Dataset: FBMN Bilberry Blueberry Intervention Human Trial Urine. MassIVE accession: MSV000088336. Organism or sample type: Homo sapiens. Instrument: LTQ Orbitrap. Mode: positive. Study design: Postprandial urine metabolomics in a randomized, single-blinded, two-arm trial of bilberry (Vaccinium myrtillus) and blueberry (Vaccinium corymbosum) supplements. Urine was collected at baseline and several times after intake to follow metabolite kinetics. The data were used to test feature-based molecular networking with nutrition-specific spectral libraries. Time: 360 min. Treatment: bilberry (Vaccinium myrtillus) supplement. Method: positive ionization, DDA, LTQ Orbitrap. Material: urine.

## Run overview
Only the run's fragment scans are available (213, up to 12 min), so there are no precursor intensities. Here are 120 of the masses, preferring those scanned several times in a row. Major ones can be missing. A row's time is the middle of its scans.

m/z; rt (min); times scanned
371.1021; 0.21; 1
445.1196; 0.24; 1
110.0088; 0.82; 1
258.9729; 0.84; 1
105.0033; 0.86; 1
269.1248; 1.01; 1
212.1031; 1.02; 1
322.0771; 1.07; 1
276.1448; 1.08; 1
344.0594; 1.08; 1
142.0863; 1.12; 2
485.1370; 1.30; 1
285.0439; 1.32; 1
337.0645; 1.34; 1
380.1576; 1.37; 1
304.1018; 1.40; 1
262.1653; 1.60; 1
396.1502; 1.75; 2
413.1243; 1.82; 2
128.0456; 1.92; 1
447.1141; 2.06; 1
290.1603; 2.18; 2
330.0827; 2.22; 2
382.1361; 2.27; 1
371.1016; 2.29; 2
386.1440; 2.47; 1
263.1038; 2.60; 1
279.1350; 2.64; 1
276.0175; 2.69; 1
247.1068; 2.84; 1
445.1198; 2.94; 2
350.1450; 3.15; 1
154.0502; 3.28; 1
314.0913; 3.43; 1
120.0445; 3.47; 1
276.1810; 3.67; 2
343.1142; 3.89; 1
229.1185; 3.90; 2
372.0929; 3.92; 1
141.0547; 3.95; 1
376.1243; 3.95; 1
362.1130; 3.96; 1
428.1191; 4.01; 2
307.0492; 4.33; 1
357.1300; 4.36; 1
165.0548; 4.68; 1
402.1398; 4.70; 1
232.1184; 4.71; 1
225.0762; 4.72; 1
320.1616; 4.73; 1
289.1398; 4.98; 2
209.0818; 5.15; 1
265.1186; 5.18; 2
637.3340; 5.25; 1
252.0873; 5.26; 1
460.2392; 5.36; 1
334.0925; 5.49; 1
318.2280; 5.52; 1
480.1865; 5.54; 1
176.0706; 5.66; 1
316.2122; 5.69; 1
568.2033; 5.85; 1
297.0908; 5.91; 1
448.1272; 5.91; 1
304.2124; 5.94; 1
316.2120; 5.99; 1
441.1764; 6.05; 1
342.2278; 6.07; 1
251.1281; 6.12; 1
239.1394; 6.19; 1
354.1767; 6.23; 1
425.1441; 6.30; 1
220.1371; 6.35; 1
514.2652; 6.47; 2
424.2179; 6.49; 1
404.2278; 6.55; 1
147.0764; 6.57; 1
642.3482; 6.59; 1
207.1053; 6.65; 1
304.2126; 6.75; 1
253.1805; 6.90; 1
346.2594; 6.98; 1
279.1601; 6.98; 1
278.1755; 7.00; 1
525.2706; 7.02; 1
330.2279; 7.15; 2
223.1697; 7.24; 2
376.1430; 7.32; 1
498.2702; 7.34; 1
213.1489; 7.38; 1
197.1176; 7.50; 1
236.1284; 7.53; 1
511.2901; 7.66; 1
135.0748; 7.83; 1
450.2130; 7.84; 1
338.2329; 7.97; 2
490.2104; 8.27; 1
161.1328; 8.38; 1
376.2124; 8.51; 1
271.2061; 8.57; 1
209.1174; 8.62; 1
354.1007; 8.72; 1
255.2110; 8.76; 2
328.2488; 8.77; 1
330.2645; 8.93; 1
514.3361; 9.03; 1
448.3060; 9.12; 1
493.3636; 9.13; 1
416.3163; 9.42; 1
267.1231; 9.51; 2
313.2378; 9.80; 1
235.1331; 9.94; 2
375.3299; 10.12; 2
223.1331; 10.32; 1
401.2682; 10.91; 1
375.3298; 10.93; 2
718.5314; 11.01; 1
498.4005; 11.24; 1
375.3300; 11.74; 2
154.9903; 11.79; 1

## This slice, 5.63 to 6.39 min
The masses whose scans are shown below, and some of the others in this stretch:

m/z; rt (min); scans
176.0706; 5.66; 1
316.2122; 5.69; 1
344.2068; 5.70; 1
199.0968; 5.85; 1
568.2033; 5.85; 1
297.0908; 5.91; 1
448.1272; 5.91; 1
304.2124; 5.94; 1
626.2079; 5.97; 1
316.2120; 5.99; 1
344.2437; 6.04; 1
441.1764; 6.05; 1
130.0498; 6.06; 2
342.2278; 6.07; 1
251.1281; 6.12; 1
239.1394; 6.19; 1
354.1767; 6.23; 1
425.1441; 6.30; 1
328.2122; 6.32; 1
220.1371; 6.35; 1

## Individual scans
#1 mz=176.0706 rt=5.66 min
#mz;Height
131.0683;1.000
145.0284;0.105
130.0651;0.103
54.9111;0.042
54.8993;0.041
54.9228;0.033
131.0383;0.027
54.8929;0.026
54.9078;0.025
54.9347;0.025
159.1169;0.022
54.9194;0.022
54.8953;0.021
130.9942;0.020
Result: Ion C10H10NO2+, likely [M+H]+ of C10H9NO2; structure open. Much of the strong signal is not assigned to this ion.

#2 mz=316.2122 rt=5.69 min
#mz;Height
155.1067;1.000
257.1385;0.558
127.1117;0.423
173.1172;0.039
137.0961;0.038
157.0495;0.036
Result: Ion formula C16H30NO5+; adduct and structure open.
Annotated peaks:
  m/z 127.1117 C8H15O+
  m/z 155.1067 C9H15O2+
  m/z 257.1385 C13H21O5+

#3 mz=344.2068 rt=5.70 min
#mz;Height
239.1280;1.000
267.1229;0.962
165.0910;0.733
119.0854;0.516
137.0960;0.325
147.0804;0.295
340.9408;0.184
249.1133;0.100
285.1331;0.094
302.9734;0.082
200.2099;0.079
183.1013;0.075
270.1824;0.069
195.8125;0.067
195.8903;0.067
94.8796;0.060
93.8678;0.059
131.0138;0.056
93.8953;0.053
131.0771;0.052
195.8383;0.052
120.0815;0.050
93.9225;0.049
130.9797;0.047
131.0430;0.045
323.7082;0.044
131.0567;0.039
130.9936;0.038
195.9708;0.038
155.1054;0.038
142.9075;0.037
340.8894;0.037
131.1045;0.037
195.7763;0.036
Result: Ion formula C17H30NO6+; adduct and structure open.
Annotated peaks:
  m/z 119.0854 C9H11+
  m/z 137.0960 C9H13O+
  m/z 147.0804 C10H11O+
  m/z 165.0910 C10H13O2+
  m/z 183.1013 C10H15O3+
  m/z 239.1280 C13H19O4+
  m/z 267.1229 C14H19O5+
  m/z 285.1331 C14H21O6+

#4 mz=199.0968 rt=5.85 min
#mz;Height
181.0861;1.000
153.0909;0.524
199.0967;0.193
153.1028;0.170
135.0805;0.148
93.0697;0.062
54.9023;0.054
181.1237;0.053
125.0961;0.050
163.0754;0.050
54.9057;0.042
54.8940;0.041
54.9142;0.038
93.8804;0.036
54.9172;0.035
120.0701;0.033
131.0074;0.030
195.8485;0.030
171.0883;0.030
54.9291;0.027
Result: Ion C10H15O4+, likely [M+H]+ of C10H14O4; structure open.
Annotated peaks:
  m/z 93.0697 C7H9+
  m/z 125.0961 C8H13O+
  m/z 135.0805 C9H11O+
  m/z 153.0909 C9H13O2+
  m/z 163.0754 C10H11O2+
  m/z 181.0861 C10H13O3+
  m/z 199.0967 C10H15O4+ precursor

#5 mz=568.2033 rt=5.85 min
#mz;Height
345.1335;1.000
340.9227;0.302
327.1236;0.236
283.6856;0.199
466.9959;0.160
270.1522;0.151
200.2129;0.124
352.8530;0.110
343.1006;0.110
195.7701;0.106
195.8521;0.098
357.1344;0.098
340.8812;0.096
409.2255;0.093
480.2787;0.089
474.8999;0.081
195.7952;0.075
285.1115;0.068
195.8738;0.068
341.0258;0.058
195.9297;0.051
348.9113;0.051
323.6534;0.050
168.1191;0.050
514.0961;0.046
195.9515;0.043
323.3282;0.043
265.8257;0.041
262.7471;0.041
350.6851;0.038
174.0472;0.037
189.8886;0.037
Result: Ion formula probably C26H34NO13+. A better scan would help confirm this.

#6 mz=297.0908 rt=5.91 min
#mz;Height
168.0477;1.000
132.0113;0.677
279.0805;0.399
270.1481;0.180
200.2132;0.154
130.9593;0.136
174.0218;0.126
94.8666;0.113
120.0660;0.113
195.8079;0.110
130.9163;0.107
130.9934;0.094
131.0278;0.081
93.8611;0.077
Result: Precursor loses H2O to 279.0805, C5H7NO3 to 168.0477. No confident formula. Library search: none.

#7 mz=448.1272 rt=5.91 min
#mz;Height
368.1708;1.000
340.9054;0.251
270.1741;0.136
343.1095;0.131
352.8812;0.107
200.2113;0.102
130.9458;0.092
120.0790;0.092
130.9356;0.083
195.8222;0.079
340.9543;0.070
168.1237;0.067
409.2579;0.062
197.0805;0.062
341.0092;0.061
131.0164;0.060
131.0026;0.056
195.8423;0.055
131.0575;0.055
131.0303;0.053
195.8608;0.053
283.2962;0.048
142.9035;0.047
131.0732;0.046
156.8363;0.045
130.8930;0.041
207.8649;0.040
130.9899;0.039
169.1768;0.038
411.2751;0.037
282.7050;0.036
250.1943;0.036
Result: Precursor loses SO3 to 368.1708. No confident formula. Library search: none.

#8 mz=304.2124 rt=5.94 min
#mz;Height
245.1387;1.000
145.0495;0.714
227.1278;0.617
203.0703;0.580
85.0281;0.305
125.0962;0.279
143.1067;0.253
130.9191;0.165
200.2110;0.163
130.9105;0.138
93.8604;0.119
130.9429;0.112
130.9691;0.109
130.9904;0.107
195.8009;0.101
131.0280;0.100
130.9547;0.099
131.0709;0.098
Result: Ion formula probably C15H30NO5+.
Annotated peaks:
  m/z 85.0281 C4H5O2+
  m/z 125.0962 C8H13O+
  m/z 131.0709 C6H11O3+
  m/z 143.1067 C8H15O2+
  m/z 145.0495 C6H9O4+
  m/z 227.1278 C12H19O4+
  m/z 245.1387 C12H21O5+

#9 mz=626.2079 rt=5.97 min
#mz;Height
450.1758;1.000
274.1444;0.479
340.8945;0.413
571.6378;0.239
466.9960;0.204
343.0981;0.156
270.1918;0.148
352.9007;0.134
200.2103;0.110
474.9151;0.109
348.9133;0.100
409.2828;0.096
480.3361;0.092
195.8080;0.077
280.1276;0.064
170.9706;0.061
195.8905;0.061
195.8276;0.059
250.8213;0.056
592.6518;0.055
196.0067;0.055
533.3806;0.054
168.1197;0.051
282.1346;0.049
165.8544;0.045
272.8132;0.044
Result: Ion formula C28H36NO15+; adduct and structure open.

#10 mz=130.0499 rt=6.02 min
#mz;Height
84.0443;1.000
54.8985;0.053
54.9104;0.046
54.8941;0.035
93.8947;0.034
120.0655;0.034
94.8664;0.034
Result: Ion formula C5H8NO3+; adduct and structure open.
Annotated peaks:
  m/z 84.0443 C4H6NO+
Possible structures (probability):
  Pyroglutamic acid, O=C1CCC(C(=O)O)N1 as [M+H]+, p=0.10
  4-hydroxy-2,3-dihydro-1H-pyrrole-2-carboxylic acid, O=C(O)C1CC(O)=CN1 as [M+H]+, p=0.10
  glutamic acid, NC(CCC(=O)O)C(=O)O as [M+H-H2O]+, p=0.07
  1-formylazetidine-2-carboxylic acid, O=CN1CCC1C(=O)O as [M+H]+, p=0.06
  other, p=0.67

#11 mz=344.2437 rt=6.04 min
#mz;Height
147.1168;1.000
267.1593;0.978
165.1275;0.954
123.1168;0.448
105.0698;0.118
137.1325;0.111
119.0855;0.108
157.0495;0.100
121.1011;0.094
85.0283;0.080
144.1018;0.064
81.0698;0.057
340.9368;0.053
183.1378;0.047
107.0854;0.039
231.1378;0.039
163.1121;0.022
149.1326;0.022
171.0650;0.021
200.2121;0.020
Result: Ion formula probably C18H34NO5+.
Annotated peaks:
  m/z 81.0698 C6H9+
  m/z 85.0283 C4H5O2+
  m/z 105.0698 C8H9+
  m/z 119.0855 C9H11+
  m/z 121.1011 C9H13+
  m/z 123.1168 C9H15+
  m/z 137.1325 C10H17+
  m/z 144.1018 C7H14NO2+
  m/z 147.1168 C11H15+
  m/z 157.0495 C7H9O4+
  m/z 165.1275 C11H17O+
  m/z 183.1378 C11H19O2+
  m/z 267.1593 C15H23O4+

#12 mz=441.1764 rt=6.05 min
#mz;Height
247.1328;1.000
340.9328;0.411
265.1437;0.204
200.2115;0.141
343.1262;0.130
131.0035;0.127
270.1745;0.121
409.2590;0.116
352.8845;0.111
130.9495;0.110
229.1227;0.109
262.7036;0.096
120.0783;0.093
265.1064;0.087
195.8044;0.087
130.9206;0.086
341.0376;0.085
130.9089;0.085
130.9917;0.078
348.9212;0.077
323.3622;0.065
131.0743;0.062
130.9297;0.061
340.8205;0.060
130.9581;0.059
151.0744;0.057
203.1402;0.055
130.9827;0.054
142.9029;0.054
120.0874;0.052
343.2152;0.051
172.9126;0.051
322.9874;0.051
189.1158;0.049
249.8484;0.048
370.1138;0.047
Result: Ion formula probably C21H29O10+. A better scan would help confirm this.
Annotated peaks:
  m/z 151.0744 C9H11O2+
  m/z 229.1227 C15H17O2+
  m/z 247.1328 C15H19O3+
  m/z 265.1064 C14H17O5+
  m/z 265.1437 C15H21O4+

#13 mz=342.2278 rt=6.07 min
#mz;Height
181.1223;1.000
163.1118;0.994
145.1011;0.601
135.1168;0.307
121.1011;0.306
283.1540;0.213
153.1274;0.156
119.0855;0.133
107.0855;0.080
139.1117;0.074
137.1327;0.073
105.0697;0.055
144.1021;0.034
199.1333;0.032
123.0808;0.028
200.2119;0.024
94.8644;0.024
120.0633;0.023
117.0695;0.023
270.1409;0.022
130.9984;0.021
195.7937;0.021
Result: Ion formula C18H32NO5+; adduct and structure open.
Annotated peaks:
  m/z 105.0697 C8H9+
  m/z 107.0855 C8H11+
  m/z 119.0855 C9H11+
  m/z 121.1011 C9H13+
  m/z 135.1168 C10H15+
  m/z 137.1327 C10H17+
  m/z 139.1117 C9H15O+
  m/z 145.1011 C11H13+
  m/z 153.1274 C10H17O+
  m/z 163.1118 C11H15O+
  m/z 181.1223 C11H17O2+
  m/z 283.1540 C15H23O5+

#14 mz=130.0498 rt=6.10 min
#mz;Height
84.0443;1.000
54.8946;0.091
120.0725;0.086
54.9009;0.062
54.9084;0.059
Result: Ion formula C5H8NO3+; adduct and structure open. A better scan would help confirm this.
Annotated peaks:
  m/z 84.0443 C4H6NO+
Possible structures (probability):
  Pyroglutamic acid, O=C1CCC(C(=O)O)N1 as [M+H]+, p=0.18
  4-hydroxy-2,3-dihydro-1H-pyrrole-2-carboxylic acid, O=C(O)C1CC(O)=CN1 as [M+H]+, p=0.10
  glutamic acid, NC(CCC(=O)O)C(=O)O as [M+H-H2O]+, p=0.06
  1-formylazetidine-2-carboxylic acid, O=CN1CCC1C(=O)O as [M+H]+, p=0.05
  other, p=0.61

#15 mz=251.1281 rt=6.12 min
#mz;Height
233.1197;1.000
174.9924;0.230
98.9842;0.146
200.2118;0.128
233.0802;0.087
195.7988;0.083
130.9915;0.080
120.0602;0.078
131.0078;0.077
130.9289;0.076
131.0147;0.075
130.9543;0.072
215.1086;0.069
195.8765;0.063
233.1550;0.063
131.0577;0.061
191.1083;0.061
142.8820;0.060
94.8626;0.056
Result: Ion formula probably C14H19O4+. Another ion of the same compound would help confirm this.

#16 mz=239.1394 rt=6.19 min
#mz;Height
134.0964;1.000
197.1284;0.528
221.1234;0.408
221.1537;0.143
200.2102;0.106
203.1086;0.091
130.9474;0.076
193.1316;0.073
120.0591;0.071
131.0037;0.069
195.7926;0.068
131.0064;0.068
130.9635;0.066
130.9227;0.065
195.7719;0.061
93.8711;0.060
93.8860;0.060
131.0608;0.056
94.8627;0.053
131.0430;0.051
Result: Ion C12H19N2O3+, likely [M+H]+ of C12H18N2O3; structure open. A better scan would help confirm this.
Annotated peaks:
  m/z 131.0608 C8H7N2+
  m/z 134.0964 C9H12N+
  m/z 197.1284 C10H17N2O2+
Possible structures for C12H18N2O3 [M+H]+ (probability):
  CC(=O)NC(CCCCn1cccc1)C(=O)O (in silico), p=0.10
  CC(=O)c1cccn1CCCCC(N)C(=O)O (in silico), p=0.04
  other, p=0.86

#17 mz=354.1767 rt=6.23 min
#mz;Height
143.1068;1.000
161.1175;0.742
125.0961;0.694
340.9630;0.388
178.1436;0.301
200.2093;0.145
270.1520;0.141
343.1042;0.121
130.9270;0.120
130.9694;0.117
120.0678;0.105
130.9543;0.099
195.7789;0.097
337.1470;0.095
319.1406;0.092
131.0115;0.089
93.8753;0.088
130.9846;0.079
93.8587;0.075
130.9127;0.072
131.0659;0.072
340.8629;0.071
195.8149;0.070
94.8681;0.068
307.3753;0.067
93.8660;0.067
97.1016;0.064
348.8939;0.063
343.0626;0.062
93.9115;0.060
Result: Precursor loses C6H8O6 to 178.1436. No confident formula. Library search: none.

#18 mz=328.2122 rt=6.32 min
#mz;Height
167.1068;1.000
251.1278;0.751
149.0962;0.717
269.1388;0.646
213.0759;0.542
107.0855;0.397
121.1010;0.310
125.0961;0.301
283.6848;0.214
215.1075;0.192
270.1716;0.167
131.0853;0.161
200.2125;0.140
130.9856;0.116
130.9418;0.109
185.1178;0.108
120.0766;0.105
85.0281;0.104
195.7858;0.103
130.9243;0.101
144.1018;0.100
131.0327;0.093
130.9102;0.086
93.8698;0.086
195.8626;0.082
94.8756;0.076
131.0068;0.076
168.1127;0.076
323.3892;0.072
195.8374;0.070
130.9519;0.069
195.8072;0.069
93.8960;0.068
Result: Ion formula C17H30NO5+; adduct and structure open.
Annotated peaks:
  m/z 85.0281 C4H5O2+
  m/z 107.0855 C8H11+
  m/z 121.1010 C9H13+
  m/z 125.0961 C8H13O+
  m/z 130.9856 C3HNO5+•
  m/z 131.0327 C5H7O4+
  m/z 131.0853 C10H11+
  m/z 144.1018 C7H14NO2+
  m/z 149.0962 C10H13O+
  m/z 167.1068 C10H15O2+
  m/z 185.1178 C10H17O3+
  m/z 213.0759 C10H13O5+
  m/z 251.1278 C14H19O4+

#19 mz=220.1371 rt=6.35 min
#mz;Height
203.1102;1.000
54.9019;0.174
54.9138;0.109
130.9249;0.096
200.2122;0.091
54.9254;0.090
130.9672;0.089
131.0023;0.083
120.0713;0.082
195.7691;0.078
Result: Precursor loses NH3 to 203.1102. Candidate ion formulas, none certain: C10H22NO2S+, score 0.24. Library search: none.

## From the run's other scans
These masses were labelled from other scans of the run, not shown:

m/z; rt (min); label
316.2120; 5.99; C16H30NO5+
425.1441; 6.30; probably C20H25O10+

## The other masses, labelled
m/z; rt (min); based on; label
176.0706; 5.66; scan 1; probably C10H9NO2 [M+H]+ (the spectrum may be mixed)
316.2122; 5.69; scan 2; C16H30NO5+
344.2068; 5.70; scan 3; C17H30NO6+
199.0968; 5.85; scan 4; probably C10H14O4 [M+H]+
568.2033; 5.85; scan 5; tentatively C26H34NO13+
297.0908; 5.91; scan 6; unknown
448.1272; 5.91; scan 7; unknown
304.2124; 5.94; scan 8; tentatively C15H30NO5+
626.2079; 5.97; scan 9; probably C28H36NO15+
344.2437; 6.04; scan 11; tentatively C18H34NO5+
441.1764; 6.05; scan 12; tentatively C21H29O10+
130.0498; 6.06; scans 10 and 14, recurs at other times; C5H8NO3+ (perhaps background, or a peak's tail)
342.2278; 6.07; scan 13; C18H32NO5+
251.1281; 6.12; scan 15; tentatively C14H19O4+
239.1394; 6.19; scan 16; probably C12H18N2O3 [M+H]+
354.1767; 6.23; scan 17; unknown
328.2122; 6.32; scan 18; C17H30NO5+
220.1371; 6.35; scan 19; unknown